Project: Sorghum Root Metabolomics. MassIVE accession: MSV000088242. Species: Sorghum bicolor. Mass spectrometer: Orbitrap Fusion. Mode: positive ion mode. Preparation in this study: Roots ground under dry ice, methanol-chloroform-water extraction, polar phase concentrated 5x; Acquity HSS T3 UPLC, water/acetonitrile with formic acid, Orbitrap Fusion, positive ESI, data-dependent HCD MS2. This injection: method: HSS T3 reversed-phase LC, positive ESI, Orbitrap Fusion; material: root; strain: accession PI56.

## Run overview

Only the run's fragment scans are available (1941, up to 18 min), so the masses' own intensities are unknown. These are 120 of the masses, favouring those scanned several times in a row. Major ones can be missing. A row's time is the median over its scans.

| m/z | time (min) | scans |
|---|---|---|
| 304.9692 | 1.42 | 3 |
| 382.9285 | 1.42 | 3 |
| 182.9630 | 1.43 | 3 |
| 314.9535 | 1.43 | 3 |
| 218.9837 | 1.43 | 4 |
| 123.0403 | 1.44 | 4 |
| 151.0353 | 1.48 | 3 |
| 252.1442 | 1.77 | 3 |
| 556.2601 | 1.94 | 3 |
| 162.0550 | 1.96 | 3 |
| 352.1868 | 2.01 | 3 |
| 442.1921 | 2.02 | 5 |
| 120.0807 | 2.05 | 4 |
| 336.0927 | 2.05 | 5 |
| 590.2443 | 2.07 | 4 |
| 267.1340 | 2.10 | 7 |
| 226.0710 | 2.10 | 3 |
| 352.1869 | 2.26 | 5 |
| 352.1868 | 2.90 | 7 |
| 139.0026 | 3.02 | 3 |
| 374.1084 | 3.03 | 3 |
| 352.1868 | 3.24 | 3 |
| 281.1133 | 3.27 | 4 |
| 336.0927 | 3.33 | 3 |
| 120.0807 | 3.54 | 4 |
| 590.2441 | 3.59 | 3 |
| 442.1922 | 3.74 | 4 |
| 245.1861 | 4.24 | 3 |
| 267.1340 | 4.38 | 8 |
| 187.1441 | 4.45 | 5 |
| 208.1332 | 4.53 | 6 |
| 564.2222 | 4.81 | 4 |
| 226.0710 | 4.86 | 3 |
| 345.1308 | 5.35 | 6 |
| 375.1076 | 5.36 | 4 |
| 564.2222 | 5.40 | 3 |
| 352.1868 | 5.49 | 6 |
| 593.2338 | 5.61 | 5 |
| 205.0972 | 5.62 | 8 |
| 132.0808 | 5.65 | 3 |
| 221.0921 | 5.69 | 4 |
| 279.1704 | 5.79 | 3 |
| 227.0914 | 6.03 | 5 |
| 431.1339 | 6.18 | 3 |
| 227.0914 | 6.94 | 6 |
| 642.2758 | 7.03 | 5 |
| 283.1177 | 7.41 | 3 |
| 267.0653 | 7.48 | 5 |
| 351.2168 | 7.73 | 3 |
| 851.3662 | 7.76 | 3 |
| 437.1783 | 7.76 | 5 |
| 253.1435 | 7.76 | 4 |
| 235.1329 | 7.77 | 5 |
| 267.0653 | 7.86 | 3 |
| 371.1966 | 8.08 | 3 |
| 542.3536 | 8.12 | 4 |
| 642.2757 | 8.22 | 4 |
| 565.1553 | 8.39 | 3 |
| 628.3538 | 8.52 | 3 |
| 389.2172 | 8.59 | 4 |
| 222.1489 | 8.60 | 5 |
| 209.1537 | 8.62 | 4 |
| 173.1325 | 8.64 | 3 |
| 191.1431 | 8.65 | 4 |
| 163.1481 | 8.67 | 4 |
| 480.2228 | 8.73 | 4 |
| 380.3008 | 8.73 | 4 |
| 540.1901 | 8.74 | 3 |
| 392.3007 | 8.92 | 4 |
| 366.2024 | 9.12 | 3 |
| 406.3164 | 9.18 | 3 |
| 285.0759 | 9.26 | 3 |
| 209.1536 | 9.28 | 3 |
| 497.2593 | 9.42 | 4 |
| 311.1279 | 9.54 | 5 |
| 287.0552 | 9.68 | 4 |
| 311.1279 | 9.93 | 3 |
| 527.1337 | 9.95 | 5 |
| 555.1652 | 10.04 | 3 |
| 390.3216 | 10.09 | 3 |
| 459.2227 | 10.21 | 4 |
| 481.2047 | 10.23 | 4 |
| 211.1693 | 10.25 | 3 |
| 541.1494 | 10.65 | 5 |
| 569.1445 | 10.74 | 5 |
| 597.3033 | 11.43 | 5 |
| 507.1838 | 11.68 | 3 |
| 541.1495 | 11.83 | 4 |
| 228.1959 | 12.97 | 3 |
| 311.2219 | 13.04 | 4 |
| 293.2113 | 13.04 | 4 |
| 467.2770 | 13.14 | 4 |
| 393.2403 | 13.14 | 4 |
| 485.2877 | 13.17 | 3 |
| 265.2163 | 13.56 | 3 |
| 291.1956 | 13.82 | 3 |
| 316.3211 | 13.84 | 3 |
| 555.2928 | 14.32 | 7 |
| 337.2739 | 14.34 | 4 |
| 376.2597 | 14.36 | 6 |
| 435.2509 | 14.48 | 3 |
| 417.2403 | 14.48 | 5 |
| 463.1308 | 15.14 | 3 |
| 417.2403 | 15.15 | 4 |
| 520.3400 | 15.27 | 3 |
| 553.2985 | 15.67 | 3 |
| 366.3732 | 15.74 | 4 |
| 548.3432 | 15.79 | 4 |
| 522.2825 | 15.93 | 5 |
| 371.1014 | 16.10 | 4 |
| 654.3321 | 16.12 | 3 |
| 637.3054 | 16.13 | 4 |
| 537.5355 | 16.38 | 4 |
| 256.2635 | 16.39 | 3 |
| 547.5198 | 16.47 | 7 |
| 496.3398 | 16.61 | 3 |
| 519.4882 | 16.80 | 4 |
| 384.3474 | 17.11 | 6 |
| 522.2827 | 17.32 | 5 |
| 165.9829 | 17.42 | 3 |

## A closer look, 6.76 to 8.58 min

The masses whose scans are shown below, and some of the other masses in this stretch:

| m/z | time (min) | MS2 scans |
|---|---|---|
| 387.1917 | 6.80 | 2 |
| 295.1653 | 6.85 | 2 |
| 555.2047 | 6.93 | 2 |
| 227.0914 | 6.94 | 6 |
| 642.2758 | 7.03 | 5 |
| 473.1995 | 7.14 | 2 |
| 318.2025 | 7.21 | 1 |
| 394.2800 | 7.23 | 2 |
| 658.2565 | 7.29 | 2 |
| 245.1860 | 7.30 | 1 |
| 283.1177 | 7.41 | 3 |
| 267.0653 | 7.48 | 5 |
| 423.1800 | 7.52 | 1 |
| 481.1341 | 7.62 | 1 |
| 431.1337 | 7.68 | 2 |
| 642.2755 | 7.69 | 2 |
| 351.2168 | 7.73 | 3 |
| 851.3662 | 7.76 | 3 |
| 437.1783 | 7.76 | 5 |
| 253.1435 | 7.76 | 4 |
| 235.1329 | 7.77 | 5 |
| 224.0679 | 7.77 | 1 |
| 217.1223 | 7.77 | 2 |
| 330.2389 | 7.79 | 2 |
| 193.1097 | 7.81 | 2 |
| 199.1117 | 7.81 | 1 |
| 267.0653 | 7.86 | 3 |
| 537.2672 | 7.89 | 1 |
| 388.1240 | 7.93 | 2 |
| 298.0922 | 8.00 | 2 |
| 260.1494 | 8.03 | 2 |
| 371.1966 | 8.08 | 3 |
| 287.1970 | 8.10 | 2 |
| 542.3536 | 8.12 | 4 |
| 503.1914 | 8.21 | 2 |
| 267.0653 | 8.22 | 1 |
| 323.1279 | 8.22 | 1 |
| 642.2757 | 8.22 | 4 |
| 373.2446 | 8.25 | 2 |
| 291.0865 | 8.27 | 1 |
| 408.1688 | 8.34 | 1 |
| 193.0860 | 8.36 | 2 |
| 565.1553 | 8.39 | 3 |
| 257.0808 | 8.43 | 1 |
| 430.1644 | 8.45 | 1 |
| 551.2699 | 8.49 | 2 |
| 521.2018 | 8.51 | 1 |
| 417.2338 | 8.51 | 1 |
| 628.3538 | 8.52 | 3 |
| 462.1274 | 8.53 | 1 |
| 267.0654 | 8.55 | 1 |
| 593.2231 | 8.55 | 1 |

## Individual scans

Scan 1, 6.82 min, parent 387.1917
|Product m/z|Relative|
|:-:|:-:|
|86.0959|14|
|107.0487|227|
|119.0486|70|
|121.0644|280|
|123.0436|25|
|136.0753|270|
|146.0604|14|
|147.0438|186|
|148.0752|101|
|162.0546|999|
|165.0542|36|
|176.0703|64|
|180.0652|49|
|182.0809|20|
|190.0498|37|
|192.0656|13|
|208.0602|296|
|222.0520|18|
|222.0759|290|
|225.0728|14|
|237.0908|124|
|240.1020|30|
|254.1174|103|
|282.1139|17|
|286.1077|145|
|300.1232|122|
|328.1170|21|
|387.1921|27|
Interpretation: Ion C21H27N2O5+, likely [M]+ of C21H27N2O5; structure open.
Ranked candidates for C21H27N2O5 [M]+:
- C[N+](C)(C)C(Cc1ccc(O)cc1)C(=O)NC(Cc1ccc(O)cc1)C(=O)O (in silico): 0.22
- something else: 0.78
Assigned peaks:
- m/z 107.0487 C7H7O+
- m/z 119.0486 C8H7O+
- m/z 121.0644 C8H9O+
- m/z 136.0753 C8H10NO+
- m/z 147.0438 C9H7O2+
- m/z 148.0752 C9H10NO+
- m/z 162.0546 C9H8NO2+
- m/z 176.0703 C10H10NO2+
- m/z 180.0652 C9H10NO3+
- m/z 208.0602 C10H10NO4+
- m/z 222.0759 C11H12NO4+
- m/z 237.0908 C16H13O2+
- m/z 254.1174 C16H16NO2+
- m/z 387.1921 precursor

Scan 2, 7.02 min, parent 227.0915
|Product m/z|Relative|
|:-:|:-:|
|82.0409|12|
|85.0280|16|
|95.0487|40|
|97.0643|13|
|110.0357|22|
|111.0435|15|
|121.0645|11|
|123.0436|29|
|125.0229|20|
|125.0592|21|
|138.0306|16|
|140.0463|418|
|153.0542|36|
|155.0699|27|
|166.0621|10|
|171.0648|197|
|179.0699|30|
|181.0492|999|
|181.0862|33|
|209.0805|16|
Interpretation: The ion is C11H15O5+. Likely class: Organooxygen compounds.
Assigned peaks:
- m/z 140.0463 C7H8O3+•
- m/z 171.0648 C8H11O4+
- m/z 181.0492 C9H9O4+

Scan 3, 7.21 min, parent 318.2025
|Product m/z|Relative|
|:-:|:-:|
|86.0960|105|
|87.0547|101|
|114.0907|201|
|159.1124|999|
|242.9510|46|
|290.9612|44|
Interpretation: Ion C14H28N3O5+, likely [M+H]+ of C14H27N3O5; structure open. Likely class: Carboxylic acids and derivatives.
Ranked candidates for C14H27N3O5 [M+H]+:
- Ser-Val-Leu, CC(C)CC(NC(=O)C(NC(=O)C(N)CO)C(C)C)C(=O)O: 0.14
- Ser-Val-Ile, CCC(C)C(NC(=O)C(NC(=O)C(N)CO)C(C)C)C(=O)O: 0.12
- something else: 0.74
Assigned peaks:
- m/z 86.0960 C5H12N+
- m/z 87.0547 C3H7N2O+
- m/z 114.0907 C6H12NO+
- m/z 159.1124 C7H15N2O2+

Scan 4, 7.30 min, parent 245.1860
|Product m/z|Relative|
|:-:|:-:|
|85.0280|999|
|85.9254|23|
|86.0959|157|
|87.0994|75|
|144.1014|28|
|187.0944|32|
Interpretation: The ion is C12H25N2O3+.
Assigned peaks:
- m/z 85.0280 C4H5O2+
- m/z 86.0959 C5H12N+

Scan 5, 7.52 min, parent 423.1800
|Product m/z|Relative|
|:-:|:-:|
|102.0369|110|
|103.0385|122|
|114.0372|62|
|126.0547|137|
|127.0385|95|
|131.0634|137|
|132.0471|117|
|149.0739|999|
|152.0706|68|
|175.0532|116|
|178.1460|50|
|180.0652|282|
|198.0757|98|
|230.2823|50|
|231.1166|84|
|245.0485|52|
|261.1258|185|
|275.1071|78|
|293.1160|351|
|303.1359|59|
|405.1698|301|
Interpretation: Ion C17H31N2O8S+, likely [M+H]+ of C17H30N2O8S; structure open.
Ranked candidates for C17H30N2O8S [M+H]+:
- CC(C)(CO)C(O)C(=O)NCCC(=O)NCCSC(=O)CC(O)CCC(=O)O: 0.11
- CC(O)(CC(=O)O)CC(=O)SCCNC(=O)CCNC(=O)C(O)C(C)(C)CO (in silico): 0.05
- something else: 0.84
Assigned peaks:
- m/z 102.0369 C4H8NS+
- m/z 103.0385 C4H7O3+
- m/z 114.0372 C5H8NS+
- m/z 126.0547 C6H8NO2+
- m/z 127.0385 C6H7O3+
- m/z 131.0634 C5H11N2S+
- m/z 132.0471 C5H10NOS+
- m/z 149.0739 C5H13N2OS+
- m/z 152.0706 C8H10NO2+
- m/z 180.0652 C9H10NO3+
- m/z 198.0757 C9H12NO4+
- m/z 261.1258 C11H21N2O3S+
- m/z 293.1160 C11H21N2O5S+
- m/z 303.1359 C13H23N2O4S+

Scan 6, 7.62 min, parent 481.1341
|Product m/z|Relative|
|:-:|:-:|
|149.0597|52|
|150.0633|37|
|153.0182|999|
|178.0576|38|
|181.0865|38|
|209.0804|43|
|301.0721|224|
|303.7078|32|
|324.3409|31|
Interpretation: Best ion formula, uncertain: C22H25O12+.
Assigned peaks:
- m/z 149.0597 C9H9O2+
- m/z 153.0182 C7H5O4+
- m/z 209.0804 C11H13O4+

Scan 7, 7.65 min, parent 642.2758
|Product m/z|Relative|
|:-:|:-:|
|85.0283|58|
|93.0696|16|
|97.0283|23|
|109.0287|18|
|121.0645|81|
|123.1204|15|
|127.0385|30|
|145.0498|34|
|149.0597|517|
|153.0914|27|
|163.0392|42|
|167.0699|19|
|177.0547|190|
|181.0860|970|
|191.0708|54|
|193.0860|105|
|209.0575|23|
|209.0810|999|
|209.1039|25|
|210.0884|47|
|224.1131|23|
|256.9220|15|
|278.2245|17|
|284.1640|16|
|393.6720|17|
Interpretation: Ion C30H44NO14+, likely [M+NH4]+ of C30H40O14; structure open.
Assigned peaks:
- m/z 85.0283 C4H5O2+
- m/z 121.0645 C8H9O+
- m/z 149.0597 C9H9O2+
- m/z 163.0392 C9H7O3+
- m/z 177.0547 C10H9O3+
- m/z 181.0860 C10H13O3+
- m/z 193.0860 C11H13O3+
- m/z 209.0810 C11H13O4+

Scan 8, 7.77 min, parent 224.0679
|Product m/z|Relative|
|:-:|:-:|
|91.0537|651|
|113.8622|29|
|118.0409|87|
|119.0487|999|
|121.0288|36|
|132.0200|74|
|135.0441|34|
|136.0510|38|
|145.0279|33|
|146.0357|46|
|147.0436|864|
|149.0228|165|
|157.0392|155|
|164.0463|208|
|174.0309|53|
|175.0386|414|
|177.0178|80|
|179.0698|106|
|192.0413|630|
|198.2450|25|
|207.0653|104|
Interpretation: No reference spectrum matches. Ranked ion formulas (unconfirmed): C7H15NO5P+, score 0.15. Neutral losses: CH4O to 192.0413, C2H4O2 to 164.0463. Fragments with one fitting formula: 91.0537 C7H7+.

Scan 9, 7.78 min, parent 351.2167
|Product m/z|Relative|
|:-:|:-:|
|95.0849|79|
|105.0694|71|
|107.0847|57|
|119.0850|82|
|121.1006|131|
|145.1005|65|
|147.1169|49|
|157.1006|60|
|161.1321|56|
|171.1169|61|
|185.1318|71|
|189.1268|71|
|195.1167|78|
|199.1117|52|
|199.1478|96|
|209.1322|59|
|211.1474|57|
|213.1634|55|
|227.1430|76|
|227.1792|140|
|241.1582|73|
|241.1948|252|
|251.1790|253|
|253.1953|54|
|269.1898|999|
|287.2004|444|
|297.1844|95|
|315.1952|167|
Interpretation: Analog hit: 7beta,18-Dihydroxykaurenolide | C=C1CC23CC1CCC2C1(C)CCCC2(CO)C(=O)OC(C21)C3O | [M+H]+ | delta +18.0106 | +H2O. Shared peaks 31, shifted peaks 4. Ion formula C20H31O5+. Reads as water added: a hydrated form, or a less dehydrated ion of the same compound. The link is tentative.
Assigned peaks:
- m/z 95.0849 C7H11+
- m/z 105.0694 C8H9+
- m/z 107.0847 C8H11+
- m/z 119.0850 C9H11+
- m/z 121.1006 C9H13+
- m/z 145.1005 C11H13+
- m/z 147.1169 C11H15+
- m/z 157.1006 C12H13+
- m/z 161.1321 C12H17+
- m/z 171.1169 C13H15+
- m/z 185.1318 C14H17+
- m/z 189.1268 C13H17O+
- m/z 199.1478 C15H19+
- m/z 227.1792 C17H23+
- m/z 241.1582 C17H21O+
- m/z 241.1948 C18H25+
- m/z 251.1790 C19H23+
- m/z 269.1898 C19H25O+
- m/z 287.2004 C19H27O2+
- m/z 315.1952 C20H27O3+

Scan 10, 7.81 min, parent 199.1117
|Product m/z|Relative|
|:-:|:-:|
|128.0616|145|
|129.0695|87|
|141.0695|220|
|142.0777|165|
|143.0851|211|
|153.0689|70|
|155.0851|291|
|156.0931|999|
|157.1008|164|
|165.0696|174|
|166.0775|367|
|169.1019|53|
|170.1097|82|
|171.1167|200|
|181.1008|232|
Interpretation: The ion is C14H15O+.
Assigned peaks:
- m/z 128.0616 C10H8+•
- m/z 129.0695 C10H9+
- m/z 141.0695 C11H9+
- m/z 142.0777 C11H10+•
- m/z 143.0851 C11H11+
- m/z 153.0689 C12H9+
- m/z 155.0851 C12H11+
- m/z 156.0931 C12H12+•
- m/z 157.1008 C12H13+
- m/z 165.0696 C13H9+
- m/z 166.0775 C13H10+•
- m/z 171.1167 C13H15+
- m/z 181.1008 C14H13+

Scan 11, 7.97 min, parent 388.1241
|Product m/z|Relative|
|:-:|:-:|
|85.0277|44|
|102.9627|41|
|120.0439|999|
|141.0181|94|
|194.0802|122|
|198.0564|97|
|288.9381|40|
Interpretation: The ion is C16H22NO10+.
Assigned peaks:
- m/z 85.0277 C4H5O2+
- m/z 120.0439 C7H6NO+
- m/z 141.0181 C6H5O4+
- m/z 194.0802 C10H12NO3+

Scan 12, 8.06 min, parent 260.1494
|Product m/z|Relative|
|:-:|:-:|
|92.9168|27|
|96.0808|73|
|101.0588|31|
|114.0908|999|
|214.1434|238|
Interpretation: Ion C12H22NO5+, likely [M+H]+ of C12H21NO5; structure open.
Ranked candidates for C12H21NO5 [M+H]+:
- 6-(5-carboxypentylamino)-6-oxohexanoic acid, O=C(O)CCCCCNC(=O)CCCCC(=O)O: 0.46
- 6-(6-aminohexanoyloxy)-6-oxohexanoic acid, NCCCCCC(=O)OC(=O)CCCCC(=O)O: 0.07
- something else: 0.47
Assigned peaks:
- m/z 96.0808 C6H10N+
- m/z 114.0908 C6H12NO+
- m/z 214.1434 C11H20NO3+

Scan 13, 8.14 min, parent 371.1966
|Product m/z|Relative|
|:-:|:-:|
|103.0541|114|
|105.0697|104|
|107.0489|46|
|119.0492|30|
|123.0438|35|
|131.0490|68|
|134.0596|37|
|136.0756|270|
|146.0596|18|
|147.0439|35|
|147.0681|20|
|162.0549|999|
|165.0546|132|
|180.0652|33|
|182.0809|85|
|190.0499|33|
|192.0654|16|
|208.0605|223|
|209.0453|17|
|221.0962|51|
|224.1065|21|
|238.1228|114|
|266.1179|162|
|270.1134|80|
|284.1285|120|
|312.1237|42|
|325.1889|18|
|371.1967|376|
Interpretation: The ion is C21H27N2O4+.
Assigned peaks:
- m/z 103.0541 C8H7+
- m/z 105.0697 C8H9+
- m/z 107.0489 C7H7O+
- m/z 131.0490 C9H7O+
- m/z 136.0756 C8H10NO+
- m/z 162.0549 C9H8NO2+
- m/z 165.0546 C9H9O3+
- m/z 182.0809 C9H12NO3+
- m/z 208.0605 C10H10NO4+
- m/z 221.0962 C16H13O+
- m/z 238.1228 C16H16NO+
- m/z 371.1967 precursor

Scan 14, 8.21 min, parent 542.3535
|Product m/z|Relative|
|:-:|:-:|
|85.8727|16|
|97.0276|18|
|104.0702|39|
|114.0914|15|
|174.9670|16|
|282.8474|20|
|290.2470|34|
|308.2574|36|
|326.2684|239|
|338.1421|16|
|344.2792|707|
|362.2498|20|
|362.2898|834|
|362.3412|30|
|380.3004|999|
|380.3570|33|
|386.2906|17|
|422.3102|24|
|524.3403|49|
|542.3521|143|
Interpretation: Ion C25H52NO11+, likely [M+H]+ of C25H51NO11; structure open.
Assigned peaks:
- m/z 344.2792 C19H38NO4+
- m/z 362.2898 C19H40NO5+
- m/z 380.3004 C19H42NO6+
- m/z 524.3403 C25H50NO10+
- m/z 542.3521 precursor

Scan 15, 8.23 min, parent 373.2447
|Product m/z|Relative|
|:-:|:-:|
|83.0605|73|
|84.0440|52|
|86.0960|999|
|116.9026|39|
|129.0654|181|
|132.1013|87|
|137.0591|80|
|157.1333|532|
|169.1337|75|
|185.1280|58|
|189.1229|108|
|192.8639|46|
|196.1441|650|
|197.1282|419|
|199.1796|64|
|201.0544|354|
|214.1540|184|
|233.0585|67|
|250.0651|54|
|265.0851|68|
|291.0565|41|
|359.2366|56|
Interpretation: Ion C17H33N4O5+, likely [M+H]+ of C17H32N4O5; structure open.
Assigned peaks:
- m/z 83.0605 C4H7N2+
- m/z 84.0440 C4H6NO+
- m/z 86.0960 C5H12N+
- m/z 129.0654 C5H9N2O2+
- m/z 132.1013 C6H14NO2+
- m/z 137.0591 C8H9O2+
- m/z 157.1333 C8H17N2O+
- m/z 169.1337 C9H17N2O+
- m/z 185.1280 C9H17N2O2+
- m/z 189.1229 C8H17N2O3+
- m/z 196.1441 C10H18N3O+
- m/z 197.1282 C10H17N2O2+
- m/z 199.1796 C11H23N2O+
- m/z 201.0544 C12H9O3+
- m/z 214.1540 C10H20N3O2+

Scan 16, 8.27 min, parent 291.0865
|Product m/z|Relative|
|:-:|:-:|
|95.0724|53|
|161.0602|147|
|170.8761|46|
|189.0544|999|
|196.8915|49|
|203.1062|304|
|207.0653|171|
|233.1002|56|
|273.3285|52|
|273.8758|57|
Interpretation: The ion is C15H15O6+.
Assigned peaks:
- m/z 189.0544 C11H9O3+
- m/z 203.1062 C13H15O2+
- m/z 207.0653 C11H11O4+

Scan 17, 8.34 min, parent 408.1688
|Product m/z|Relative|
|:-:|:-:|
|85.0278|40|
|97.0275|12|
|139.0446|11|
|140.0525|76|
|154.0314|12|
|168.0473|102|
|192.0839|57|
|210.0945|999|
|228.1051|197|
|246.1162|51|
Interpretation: Ion C17H30NO8S+, likely [M+H]+ of C17H29NO8S; structure open.
Assigned peaks:
- m/z 140.0525 C7H10NS+
- m/z 168.0473 C8H10NOS+
- m/z 192.0839 C11H14NS+
- m/z 210.0945 C11H16NOS+
- m/z 228.1051 C11H18NO2S+

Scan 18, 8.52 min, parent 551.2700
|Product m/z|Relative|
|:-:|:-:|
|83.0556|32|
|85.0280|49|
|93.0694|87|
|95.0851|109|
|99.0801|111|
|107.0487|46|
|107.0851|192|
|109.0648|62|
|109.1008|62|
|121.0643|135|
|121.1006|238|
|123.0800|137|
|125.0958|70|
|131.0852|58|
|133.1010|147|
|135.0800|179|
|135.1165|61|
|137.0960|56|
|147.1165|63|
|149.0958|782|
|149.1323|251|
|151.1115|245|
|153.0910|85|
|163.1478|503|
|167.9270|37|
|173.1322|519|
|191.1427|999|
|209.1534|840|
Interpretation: The ion is C25H43O13+.
Assigned peaks:
- m/z 85.0280 C4H5O2+
- m/z 93.0694 C7H9+
- m/z 95.0851 C7H11+
- m/z 99.0801 C6H11O+
- m/z 107.0487 C7H7O+
- m/z 107.0851 C8H11+
- m/z 109.0648 C7H9O+
- m/z 109.1008 C8H13+
- m/z 121.0643 C8H9O+
- m/z 121.1006 C9H13+
- m/z 123.0800 C8H11O+
- m/z 125.0958 C8H13O+
- m/z 131.0852 C10H11+
- m/z 133.1010 C10H13+
- m/z 135.0800 C9H11O+
- m/z 135.1165 C10H15+
- m/z 137.0960 C9H13O+
- m/z 147.1165 C11H15+
- m/z 149.0958 C10H13O+
- m/z 149.1323 C11H17+
- m/z 151.1115 C10H15O+
- m/z 153.0910 C9H13O2+
- m/z 163.1478 C12H19+
- m/z 173.1322 C13H17+
- m/z 191.1427 C13H19O+
- m/z 209.1534 C13H21O2+

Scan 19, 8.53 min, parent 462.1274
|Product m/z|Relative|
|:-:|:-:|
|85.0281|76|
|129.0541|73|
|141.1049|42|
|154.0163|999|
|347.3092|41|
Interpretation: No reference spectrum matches. No confident formula. Fragments with one fitting formula: 129.0541 C6H9O3+, 85.0281 C4H5O2+.

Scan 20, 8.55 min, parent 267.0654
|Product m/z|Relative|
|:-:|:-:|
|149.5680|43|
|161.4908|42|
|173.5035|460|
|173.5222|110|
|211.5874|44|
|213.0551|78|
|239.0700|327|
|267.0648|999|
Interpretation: The ion is C16H11O4+.

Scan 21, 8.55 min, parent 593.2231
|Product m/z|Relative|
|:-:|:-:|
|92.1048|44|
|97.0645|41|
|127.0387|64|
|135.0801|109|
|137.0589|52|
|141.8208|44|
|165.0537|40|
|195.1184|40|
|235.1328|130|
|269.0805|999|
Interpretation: Best ion formula, uncertain: C29H37O13+.
Assigned peaks:
- m/z 97.0645 C6H9O+
- m/z 127.0387 C6H7O3+
- m/z 135.0801 C9H11O+
- m/z 137.0589 C8H9O2+
- m/z 165.0537 C9H9O3+
- m/z 235.1328 C14H19O3+
- m/z 269.0805 C16H13O4+

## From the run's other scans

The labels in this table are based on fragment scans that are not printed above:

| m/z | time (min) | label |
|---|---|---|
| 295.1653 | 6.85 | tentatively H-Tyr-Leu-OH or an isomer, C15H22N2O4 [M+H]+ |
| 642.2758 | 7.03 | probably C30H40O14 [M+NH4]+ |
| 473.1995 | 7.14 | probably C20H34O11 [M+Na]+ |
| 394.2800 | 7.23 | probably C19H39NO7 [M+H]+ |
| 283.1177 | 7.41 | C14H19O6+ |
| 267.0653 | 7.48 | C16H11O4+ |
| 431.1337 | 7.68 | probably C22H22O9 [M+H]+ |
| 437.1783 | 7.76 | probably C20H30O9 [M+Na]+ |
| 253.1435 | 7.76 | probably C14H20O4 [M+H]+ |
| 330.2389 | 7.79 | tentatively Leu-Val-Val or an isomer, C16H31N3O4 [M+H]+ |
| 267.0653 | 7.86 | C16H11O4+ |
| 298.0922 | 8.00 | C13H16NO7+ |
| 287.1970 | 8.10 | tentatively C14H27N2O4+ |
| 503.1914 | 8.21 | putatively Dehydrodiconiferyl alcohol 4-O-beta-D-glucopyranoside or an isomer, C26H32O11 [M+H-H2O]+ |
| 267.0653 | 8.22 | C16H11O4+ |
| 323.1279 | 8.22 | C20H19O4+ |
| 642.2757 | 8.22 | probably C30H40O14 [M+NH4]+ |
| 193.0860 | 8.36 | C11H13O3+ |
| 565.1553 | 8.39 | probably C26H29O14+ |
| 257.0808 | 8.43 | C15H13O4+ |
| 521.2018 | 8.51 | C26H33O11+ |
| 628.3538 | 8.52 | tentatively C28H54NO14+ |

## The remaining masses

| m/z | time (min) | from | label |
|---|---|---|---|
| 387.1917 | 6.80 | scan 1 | probably C21H27N2O5 [M]+ |
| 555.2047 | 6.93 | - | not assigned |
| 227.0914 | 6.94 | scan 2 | C11H15O5+ |
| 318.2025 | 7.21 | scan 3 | probably C14H27N3O5 [M+H]+ |
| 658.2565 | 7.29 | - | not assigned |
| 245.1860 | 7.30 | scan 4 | C12H25N2O3+ |
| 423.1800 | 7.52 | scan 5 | probably C17H30N2O8S [M+H]+ |
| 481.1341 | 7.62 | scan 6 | tentatively C22H25O12+ |
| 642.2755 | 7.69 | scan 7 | probably C30H40O14 [M+NH4]+ |
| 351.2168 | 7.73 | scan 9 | C20H31O5+ |
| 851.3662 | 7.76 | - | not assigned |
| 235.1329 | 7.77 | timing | probably [M+H-H2O]+ of the molecule that gives 253.1435 (C14H20O4) |
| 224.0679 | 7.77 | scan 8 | not assigned |
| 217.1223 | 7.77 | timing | probably [M+H-2H2O]+ of the molecule that gives 253.1435 (C14H20O4) |
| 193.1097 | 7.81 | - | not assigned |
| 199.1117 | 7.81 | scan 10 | C14H15O+ |
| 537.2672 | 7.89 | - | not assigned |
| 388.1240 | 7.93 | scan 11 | C16H22NO10+ |
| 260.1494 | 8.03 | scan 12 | probably C12H21NO5 [M+H]+ |
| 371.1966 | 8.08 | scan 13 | C21H27N2O4+ |
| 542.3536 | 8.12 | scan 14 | probably C25H51NO11 [M+H]+ |
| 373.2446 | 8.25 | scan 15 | probably C17H32N4O5 [M+H]+ |
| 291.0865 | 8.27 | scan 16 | C15H15O6+ |
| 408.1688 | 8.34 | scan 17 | probably C17H29NO8S [M+H]+ |
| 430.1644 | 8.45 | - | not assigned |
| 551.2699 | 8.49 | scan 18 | C25H43O13+ |
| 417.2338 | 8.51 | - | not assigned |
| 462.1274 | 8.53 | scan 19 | not assigned |
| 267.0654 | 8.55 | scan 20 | probably C16H11O4+ |
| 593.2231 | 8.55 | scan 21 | tentatively C29H37O13+ |

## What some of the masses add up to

- At 7.76 min, 3 masses probably come from one molecule, C14H20O4: 253.1435 [M+H]+, 235.1329 [M+H-H2O]+ and 217.1223 [M+H-2H2O]+.